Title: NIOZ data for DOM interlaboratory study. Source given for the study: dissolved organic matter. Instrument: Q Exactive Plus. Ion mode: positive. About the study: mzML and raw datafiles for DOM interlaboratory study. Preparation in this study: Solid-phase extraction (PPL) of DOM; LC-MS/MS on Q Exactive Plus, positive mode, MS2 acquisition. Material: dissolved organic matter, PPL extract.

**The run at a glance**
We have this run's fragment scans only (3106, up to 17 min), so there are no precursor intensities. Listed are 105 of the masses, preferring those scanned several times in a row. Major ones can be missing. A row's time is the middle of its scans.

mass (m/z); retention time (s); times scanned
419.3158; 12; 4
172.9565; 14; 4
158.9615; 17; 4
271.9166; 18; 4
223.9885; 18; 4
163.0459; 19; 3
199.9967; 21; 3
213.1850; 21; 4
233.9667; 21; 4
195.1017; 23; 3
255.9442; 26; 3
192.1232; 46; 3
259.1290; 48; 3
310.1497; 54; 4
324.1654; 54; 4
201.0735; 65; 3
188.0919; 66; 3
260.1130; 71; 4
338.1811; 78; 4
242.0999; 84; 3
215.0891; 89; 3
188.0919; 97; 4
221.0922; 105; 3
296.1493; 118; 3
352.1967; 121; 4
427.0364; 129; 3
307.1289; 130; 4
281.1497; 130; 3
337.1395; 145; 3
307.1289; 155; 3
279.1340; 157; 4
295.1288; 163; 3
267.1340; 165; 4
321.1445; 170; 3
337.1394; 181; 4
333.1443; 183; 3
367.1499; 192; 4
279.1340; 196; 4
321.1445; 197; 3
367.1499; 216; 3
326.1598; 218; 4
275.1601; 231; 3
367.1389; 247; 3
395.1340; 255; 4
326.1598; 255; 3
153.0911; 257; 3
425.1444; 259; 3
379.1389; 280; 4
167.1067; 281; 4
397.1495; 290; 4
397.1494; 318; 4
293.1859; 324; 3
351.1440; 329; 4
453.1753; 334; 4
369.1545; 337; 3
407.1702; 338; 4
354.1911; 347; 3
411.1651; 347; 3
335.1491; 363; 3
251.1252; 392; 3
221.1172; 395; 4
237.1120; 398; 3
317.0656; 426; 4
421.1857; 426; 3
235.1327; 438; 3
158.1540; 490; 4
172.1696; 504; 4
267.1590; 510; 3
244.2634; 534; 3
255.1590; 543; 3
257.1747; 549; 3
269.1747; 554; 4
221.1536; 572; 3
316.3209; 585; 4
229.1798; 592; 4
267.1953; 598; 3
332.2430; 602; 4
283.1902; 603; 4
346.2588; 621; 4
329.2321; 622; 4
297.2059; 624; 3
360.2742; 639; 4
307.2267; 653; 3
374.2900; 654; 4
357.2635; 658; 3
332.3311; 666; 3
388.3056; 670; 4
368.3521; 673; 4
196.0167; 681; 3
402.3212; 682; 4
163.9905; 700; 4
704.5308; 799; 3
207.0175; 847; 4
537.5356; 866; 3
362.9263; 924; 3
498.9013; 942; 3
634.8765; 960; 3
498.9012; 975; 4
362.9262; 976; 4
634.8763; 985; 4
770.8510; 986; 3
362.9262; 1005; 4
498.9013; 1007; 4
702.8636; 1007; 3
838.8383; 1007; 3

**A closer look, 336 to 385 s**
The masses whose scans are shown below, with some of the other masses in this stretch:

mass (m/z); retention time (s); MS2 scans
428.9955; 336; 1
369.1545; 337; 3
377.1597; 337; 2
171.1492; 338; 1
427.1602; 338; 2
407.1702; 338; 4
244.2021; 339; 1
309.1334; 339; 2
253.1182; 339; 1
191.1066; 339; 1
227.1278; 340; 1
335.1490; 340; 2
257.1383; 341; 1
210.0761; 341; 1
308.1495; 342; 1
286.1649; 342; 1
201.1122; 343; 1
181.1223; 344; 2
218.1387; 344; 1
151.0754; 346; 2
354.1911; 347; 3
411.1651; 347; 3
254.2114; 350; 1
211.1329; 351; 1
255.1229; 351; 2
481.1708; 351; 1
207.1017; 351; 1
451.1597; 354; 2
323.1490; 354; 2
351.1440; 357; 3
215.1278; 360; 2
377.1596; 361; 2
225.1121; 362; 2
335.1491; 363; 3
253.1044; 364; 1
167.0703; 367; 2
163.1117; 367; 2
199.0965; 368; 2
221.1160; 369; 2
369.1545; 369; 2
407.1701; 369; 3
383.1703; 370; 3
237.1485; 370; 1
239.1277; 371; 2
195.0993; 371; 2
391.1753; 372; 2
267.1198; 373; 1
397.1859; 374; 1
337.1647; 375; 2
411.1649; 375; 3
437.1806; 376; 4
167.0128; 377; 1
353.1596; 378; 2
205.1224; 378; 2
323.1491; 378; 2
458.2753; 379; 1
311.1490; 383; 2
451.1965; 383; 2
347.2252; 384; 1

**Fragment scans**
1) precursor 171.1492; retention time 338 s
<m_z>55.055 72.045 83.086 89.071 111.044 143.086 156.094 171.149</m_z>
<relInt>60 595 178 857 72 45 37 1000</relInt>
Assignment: C9H19N2O+; most likely C9H18N2O as [M+H]+. No structure assigned. Confidence 0.91.
Peak assignments:
- 55.055 C4H7+
- 72.045 C3H6NO+
- 83.086 C6H11+
- 89.071 C3H9N2O+
- 171.149 C9H19N2O+ precursor
Ranked candidates for C9H18N2O [M+H]+:
- 3-Cyclohexyl-1,1-dimethylurea, CN(C)C(=O)NC1CCCCC1 0.24
- none of these 0.76

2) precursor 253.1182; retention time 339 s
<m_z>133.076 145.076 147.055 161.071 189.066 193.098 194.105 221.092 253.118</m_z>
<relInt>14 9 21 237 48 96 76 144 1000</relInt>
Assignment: Ion formula C12H17N2O4+; adduct and structure open. Confidence 1.00.
Peak assignments:
- 133.076 C8H9N2+
- 147.055 C8H7N2O+
- 161.071 C9H9N2O+
- 189.066 C10H9N2O2+
- 193.098 C10H13N2O2+
- 194.105 C10H14N2O2+•
- 221.092 C11H13N2O3+
- 253.118 C12H17N2O4+ precursor

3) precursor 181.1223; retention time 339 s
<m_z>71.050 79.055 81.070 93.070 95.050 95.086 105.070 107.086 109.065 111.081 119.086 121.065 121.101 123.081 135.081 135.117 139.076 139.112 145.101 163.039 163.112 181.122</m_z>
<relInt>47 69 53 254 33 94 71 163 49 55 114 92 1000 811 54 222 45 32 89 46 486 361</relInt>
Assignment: Ion formula C11H17O2+; adduct and structure open. Confidence 1.00.
Peak assignments:
- 71.050 C4H7O+
- 79.055 C6H7+
- 81.070 C6H9+
- 93.070 C7H9+
- 95.086 C7H11+
- 105.070 C8H9+
- 107.086 C8H11+
- 109.065 C7H9O+
- 111.081 C7H11O+
- 119.086 C9H11+
- 121.065 C8H9O+
- 121.101 C9H13+
- 123.081 C8H11O+
- 135.081 C9H11O+
- 135.117 C10H15+
- 139.076 C8H11O2+
- 145.101 C11H13+
- 163.112 C11H15O+
- 181.122 C11H17O2+ precursor

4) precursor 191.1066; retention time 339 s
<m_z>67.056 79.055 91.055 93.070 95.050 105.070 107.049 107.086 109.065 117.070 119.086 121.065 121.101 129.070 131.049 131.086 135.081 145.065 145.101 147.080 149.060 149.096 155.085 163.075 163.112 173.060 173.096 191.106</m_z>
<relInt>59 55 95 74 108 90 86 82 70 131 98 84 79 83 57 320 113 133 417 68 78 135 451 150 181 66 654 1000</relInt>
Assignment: Ion formula C12H15O2+; adduct and structure open. Confidence 1.00.
Peak assignments:
- 79.055 C6H7+
- 91.055 C7H7+
- 93.070 C7H9+
- 95.050 C6H7O+
- 105.070 C8H9+
- 107.049 C7H7O+
- 107.086 C8H11+
- 109.065 C7H9O+
- 117.070 C9H9+
- 119.086 C9H11+
- 121.065 C8H9O+
- 121.101 C9H13+
- 129.070 C10H9+
- 131.049 C9H7O+
- 131.086 C10H11+
- 135.081 C9H11O+
- 145.065 C10H9O+
- 145.101 C11H13+
- 147.080 C10H11O+
- 149.060 C9H9O2+
- 149.096 C10H13O+
- 155.085 C12H11+
- 163.075 C10H11O2+
- 163.112 C11H15O+
- 173.096 C12H13O+
- 191.106 C12H15O2+ precursor

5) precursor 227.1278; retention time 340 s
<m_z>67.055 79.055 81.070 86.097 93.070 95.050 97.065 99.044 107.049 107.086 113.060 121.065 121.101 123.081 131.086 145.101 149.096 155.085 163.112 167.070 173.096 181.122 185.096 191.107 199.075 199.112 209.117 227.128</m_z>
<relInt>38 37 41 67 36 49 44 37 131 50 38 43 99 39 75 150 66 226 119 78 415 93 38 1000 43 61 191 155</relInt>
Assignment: Ion formula C12H19O4+; adduct and structure open. Confidence 1.00.
Peak assignments:
- 81.070 C6H9+
- 95.050 C6H7O+
- 97.065 C6H9O+
- 107.049 C7H7O+
- 107.086 C8H11+
- 121.065 C8H9O+
- 121.101 C9H13+
- 131.086 C10H11+
- 145.101 C11H13+
- 149.096 C10H13O+
- 155.085 C12H11+
- 163.112 C11H15O+
- 167.070 C9H11O3+
- 173.096 C12H13O+
- 181.122 C11H17O2+
- 191.107 C12H15O2+
- 227.128 C12H19O4+ precursor

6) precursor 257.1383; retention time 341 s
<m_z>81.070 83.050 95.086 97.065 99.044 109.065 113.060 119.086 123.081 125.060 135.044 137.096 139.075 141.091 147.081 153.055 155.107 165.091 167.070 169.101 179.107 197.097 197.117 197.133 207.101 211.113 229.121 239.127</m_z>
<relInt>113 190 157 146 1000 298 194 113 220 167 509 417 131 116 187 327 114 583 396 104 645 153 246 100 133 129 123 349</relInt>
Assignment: C13H21O5+; most likely C13H20O5 as [M+H]+. No structure assigned. Confidence 0.89.
Peak assignments:
- 81.070 C6H9+
- 83.050 C5H7O+
- 95.086 C7H11+
- 97.065 C6H9O+
- 99.044 C5H7O2+
- 109.065 C7H9O+
- 113.060 C6H9O2+
- 119.086 C9H11+
- 123.081 C8H11O+
- 125.060 C7H9O2+
- 135.044 C8H7O2+
- 137.096 C9H13O+
- 139.075 C8H11O2+
- 141.091 C8H13O2+
- 147.081 C10H11O+
- 153.055 C8H9O3+
- 155.107 C9H15O2+
- 165.091 C10H13O2+
- 167.070 C9H11O3+
- 179.107 C11H15O2+
- 197.117 C11H17O3+
- 207.101 C12H15O3+

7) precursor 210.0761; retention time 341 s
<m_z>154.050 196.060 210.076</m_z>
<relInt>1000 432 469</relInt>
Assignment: Ion formula C10H12NO4+; adduct and structure open. Confidence 1.00.
Peak assignments:
- 154.050 C7H8NO3+
- 196.060 C9H10NO4+
- 210.076 C10H12NO4+ precursor

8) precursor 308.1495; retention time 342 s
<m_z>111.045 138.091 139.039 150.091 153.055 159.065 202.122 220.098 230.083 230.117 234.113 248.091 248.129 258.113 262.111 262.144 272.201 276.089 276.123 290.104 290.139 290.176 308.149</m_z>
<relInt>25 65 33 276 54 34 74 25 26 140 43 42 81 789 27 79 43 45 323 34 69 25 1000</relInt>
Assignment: C16H22NO5+; most likely C16H21NO5 as [M+H]+. No structure assigned. Confidence 0.90.
Peak assignments:
- 138.091 C8H12NO+
- 139.039 C7H7O3+
- 150.091 C9H12NO+
- 153.055 C8H9O3+
- 159.065 C7H11O4+
- 202.122 C13H16NO+
- 230.117 C14H16NO2+
- 234.113 C13H16NO3+
- 248.129 C14H18NO3+
- 258.113 C15H16NO3+
- 262.144 C15H20NO3+
- 290.139 C16H20NO4+
- 308.149 C16H22NO5+ precursor

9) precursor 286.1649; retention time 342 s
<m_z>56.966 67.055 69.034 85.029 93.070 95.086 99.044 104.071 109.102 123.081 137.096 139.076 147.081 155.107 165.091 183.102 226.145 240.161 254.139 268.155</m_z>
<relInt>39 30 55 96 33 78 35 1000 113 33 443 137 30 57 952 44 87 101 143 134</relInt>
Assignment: Ion formula C14H24NO5+; adduct and structure open. Confidence 0.99.
Peak assignments:
- 69.034 C4H5O+
- 85.029 C4H5O2+
- 95.086 C7H11+
- 104.071 C4H10NO2+
- 109.102 C8H13+
- 137.096 C9H13O+
- 139.076 C8H11O2+
- 155.107 C9H15O2+
- 165.091 C10H13O2+
- 183.102 C10H15O3+
- 240.161 C13H22NO3+
- 254.139 C13H20NO4+
- 268.155 C14H22NO4+

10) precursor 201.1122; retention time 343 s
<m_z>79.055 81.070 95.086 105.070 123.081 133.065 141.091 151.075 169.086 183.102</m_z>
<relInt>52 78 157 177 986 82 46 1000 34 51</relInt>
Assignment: Ion formula C10H17O4+; adduct and structure open. Confidence 1.00.
Peak assignments:
- 79.055 C6H7+
- 81.070 C6H9+
- 95.086 C7H11+
- 105.070 C8H9+
- 123.081 C8H11O+
- 133.065 C9H9O+
- 141.091 C8H13O2+
- 151.075 C9H11O2+
- 183.102 C10H15O3+

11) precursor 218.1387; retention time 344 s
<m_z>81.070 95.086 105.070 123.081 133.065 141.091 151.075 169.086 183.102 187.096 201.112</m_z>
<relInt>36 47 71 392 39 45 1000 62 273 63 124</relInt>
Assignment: Ion formula C10H20NO4+; adduct and structure open. Confidence 1.00.
Peak assignments:
- 95.086 C7H11+
- 105.070 C8H9+
- 123.081 C8H11O+
- 141.091 C8H13O2+
- 151.075 C9H11O2+
- 169.086 C9H13O3+
- 183.102 C10H15O3+
- 187.096 C9H15O4+
- 201.112 C10H17O4+

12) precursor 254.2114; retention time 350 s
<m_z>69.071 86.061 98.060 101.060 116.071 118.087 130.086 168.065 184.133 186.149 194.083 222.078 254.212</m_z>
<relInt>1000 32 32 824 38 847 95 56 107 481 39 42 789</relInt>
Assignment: Ion formula C15H28NO2+; adduct and structure open. Confidence 1.00.
Peak assignments:
- 69.071 C5H9+
- 101.060 C5H9O2+
- 118.087 C5H12NO2+
- 130.086 C6H12NO2+
- 184.133 C10H18NO2+
- 186.149 C10H20NO2+
- 254.212 C15H28NO2+ precursor

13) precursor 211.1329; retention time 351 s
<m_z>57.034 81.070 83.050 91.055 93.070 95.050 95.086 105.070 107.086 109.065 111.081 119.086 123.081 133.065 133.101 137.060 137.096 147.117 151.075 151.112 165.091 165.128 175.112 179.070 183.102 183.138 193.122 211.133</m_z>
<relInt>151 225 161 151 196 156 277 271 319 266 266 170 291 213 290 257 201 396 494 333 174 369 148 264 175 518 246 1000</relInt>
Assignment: C12H19O3+; most likely C12H18O3 as [M+H]+. No structure assigned. Confidence 0.78.
Peak assignments:
- 57.034 C3H5O+
- 81.070 C6H9+
- 83.050 C5H7O+
- 91.055 C7H7+
- 93.070 C7H9+
- 95.050 C6H7O+
- 95.086 C7H11+
- 105.070 C8H9+
- 107.086 C8H11+
- 109.065 C7H9O+
- 111.081 C7H11O+
- 119.086 C9H11+
- 123.081 C8H11O+
- 133.065 C9H9O+
- 133.101 C10H13+
- 137.060 C8H9O2+
- 137.096 C9H13O+
- 147.117 C11H15+
- 151.075 C9H11O2+
- 151.112 C10H15O+
- 165.091 C10H13O2+
- 165.128 C11H17O+
- 175.112 C12H15O+
- 183.102 C10H15O3+
- 183.138 C11H19O2+
- 193.122 C12H17O2+
- 211.133 C12H19O3+ precursor

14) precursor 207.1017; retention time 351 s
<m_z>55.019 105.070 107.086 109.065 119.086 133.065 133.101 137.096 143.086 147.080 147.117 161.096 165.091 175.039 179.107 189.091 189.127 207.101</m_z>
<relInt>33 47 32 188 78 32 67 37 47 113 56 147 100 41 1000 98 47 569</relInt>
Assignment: Ion formula C12H15O3+; adduct and structure open. Confidence 1.00.
Peak assignments:
- 105.070 C8H9+
- 109.065 C7H9O+
- 119.086 C9H11+
- 133.101 C10H13+
- 143.086 C11H11+
- 147.080 C10H11O+
- 161.096 C11H13O+
- 165.091 C10H13O2+
- 179.107 C11H15O2+
- 189.091 C12H13O2+
- 207.101 C12H15O3+ precursor

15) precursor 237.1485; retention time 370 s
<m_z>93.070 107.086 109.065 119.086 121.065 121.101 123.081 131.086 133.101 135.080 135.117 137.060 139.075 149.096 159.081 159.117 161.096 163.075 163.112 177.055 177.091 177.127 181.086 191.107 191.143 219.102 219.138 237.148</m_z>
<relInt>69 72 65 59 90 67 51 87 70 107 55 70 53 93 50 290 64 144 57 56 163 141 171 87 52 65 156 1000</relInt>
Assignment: C14H21O3+; most likely C14H20O3 as [M+H]+. No structure assigned. Confidence 0.89.
Peak assignments:
- 93.070 C7H9+
- 107.086 C8H11+
- 109.065 C7H9O+
- 119.086 C9H11+
- 121.065 C8H9O+
- 121.101 C9H13+
- 123.081 C8H11O+
- 131.086 C10H11+
- 133.101 C10H13+
- 135.080 C9H11O+
- 135.117 C10H15+
- 137.060 C8H9O2+
- 139.075 C8H11O2+
- 149.096 C10H13O+
- 159.081 C11H11O+
- 159.117 C12H15+
- 161.096 C11H13O+
- 163.075 C10H11O2+
- 163.112 C11H15O+
- 177.091 C11H13O2+
- 177.127 C12H17O+
- 181.086 C10H13O3+
- 191.107 C12H15O2+
- 191.143 C13H19O+
- 219.138 C14H19O2+
- 237.148 C14H21O3+ precursor

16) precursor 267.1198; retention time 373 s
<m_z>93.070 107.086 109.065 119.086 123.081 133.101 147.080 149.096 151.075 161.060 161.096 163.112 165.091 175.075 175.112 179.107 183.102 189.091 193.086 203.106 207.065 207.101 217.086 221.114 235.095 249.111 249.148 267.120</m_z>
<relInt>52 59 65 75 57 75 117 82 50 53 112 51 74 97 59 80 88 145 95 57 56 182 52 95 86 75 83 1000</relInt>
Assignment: Best ion formula, uncertain: C12H20NaO5+. This ion alone may not settle the call. Confidence 0.88.
Peak assignments:
- 93.070 C7H9+
- 107.086 C8H11+
- 109.065 C7H9O+
- 119.086 C9H11+
- 123.081 C8H11O+
- 133.101 C10H13+
- 147.080 C10H11O+
- 149.096 C10H13O+
- 151.075 C9H11O2+
- 161.060 C10H9O2+
- 161.096 C11H13O+
- 163.112 C11H15O+
- 165.091 C10H13O2+
- 175.075 C11H11O2+
- 175.112 C12H15O+
- 179.107 C11H15O2+
- 183.102 C10H15O3+
- 189.091 C12H13O2+
- 193.086 C11H13O3+
- 235.095 C11H16NaO4+
- 249.111 C12H18NaO4+
- 267.120 C12H20NaO5+ precursor

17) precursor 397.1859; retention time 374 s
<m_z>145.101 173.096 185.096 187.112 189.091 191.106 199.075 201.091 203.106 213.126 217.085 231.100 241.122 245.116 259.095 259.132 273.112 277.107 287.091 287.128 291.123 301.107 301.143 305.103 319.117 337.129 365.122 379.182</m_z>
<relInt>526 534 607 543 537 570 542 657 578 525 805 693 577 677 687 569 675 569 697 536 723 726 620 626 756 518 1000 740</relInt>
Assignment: C20H29O8+; most likely C20H28O8 as [M+H]+. No structure assigned.

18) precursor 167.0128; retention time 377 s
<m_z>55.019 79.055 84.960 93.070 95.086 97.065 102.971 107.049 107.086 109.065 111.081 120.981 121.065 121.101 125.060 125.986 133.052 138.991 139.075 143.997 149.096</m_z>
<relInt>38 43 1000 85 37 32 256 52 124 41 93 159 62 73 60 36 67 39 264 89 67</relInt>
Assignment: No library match. Formula: undetermined.

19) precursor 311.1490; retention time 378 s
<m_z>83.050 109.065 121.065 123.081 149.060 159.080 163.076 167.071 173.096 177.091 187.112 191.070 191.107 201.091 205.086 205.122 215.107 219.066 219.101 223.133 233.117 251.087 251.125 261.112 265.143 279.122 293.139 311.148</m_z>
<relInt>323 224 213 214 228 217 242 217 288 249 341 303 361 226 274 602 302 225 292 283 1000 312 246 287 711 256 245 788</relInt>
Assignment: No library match. Formula: undetermined. Mass differences fit H2O to 293.139. Low-mass fragments fit 123.081 C8H11O+, 121.065 C8H9O+, 109.065 C7H9O+, 83.050 C5H7O+.

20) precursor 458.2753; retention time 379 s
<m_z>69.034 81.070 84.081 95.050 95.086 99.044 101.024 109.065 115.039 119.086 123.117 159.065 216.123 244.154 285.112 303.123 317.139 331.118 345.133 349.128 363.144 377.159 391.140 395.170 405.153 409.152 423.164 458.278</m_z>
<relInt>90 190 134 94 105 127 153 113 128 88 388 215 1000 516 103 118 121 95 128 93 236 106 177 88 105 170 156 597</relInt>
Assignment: Best ion formula, uncertain: C23H40NO8+. Confidence 0.56.
Peak assignments:
- 69.034 C4H5O+
- 81.070 C6H9+
- 84.081 C5H10N+
- 95.050 C6H7O+
- 95.086 C7H11+
- 99.044 C5H7O2+
- 101.024 C4H5O3+
- 109.065 C7H9O+
- 115.039 C5H7O3+
- 119.086 C9H11+
- 123.117 C9H15+
- 159.065 C7H11O4+
- 216.123 C10H18NO4+
- 244.154 C12H22NO4+
- 458.278 C23H40NO8+ precursor

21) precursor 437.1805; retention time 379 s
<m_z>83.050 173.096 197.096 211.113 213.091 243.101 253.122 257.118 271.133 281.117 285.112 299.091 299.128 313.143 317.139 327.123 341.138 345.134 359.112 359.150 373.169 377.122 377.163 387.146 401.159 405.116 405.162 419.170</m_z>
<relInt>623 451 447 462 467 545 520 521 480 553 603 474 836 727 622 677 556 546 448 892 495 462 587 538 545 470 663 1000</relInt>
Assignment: C22H29O9+; most likely C22H28O9 as [M+H]+. No structure assigned. Confidence 0.83.
Peak assignments:
- 83.050 C5H7O+
- 173.096 C12H13O+
- 197.096 C14H13O+
- 211.113 C15H15O+
- 213.091 C14H13O2+
- 257.118 C16H17O3+
- 285.112 C17H17O4+
- 299.128 C18H19O4+
- 317.139 C18H21O5+
- 327.123 C19H19O5+
- 345.134 C19H21O6+
- 359.150 C20H23O6+
- 387.146 C21H23O7+
- 419.170 C22H27O8+

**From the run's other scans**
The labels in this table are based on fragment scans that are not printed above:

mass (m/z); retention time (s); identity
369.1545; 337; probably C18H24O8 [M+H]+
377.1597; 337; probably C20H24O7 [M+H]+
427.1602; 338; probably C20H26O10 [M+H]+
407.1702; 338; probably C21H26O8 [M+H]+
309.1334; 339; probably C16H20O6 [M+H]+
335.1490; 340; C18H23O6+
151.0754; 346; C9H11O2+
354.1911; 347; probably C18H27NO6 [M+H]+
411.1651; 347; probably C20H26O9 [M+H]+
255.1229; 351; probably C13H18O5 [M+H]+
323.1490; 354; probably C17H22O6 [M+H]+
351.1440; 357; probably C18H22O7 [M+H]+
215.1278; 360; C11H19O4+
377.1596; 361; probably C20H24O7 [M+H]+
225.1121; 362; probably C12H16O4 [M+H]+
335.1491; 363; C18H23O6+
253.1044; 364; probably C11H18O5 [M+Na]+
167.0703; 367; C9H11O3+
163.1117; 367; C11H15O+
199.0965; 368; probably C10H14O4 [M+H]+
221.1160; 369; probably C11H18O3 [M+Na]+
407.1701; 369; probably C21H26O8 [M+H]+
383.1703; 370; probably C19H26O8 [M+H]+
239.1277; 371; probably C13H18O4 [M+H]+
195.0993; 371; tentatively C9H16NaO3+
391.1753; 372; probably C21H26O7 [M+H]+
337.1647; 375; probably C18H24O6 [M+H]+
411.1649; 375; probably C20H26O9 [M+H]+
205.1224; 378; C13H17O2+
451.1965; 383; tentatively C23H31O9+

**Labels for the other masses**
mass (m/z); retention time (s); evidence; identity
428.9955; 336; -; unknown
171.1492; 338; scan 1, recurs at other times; probably C9H18N2O [M+H]+ (perhaps background, or a peak's tail)
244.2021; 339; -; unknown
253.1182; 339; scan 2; C12H17N2O4+
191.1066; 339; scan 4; C12H15O2+
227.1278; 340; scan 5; C12H19O4+
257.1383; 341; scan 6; probably C13H20O5 [M+H]+
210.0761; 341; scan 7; C10H12NO4+
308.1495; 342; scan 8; probably C16H21NO5 [M+H]+
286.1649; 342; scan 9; C14H24NO5+
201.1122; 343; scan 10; C10H17O4+
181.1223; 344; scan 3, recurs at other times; C11H17O2+ (perhaps background, or a peak's tail)
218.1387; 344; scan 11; C10H20NO4+
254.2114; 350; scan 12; C15H28NO2+
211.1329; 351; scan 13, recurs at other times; probably C12H18O3 [M+H]+ (perhaps background, or a peak's tail)
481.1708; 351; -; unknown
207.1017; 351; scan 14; C12H15O3+
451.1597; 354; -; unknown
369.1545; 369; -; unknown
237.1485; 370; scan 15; probably C14H20O3 [M+H]+
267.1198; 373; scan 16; tentatively C12H20NaO5+
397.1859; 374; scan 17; probably C20H28O8 [M+H]+
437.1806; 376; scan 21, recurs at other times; probably C22H28O9 [M+H]+ (perhaps background, or a peak's tail)
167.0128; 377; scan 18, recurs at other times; unknown (perhaps background, or a peak's tail)
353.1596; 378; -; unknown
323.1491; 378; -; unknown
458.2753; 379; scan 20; tentatively C23H40NO8+
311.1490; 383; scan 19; unknown
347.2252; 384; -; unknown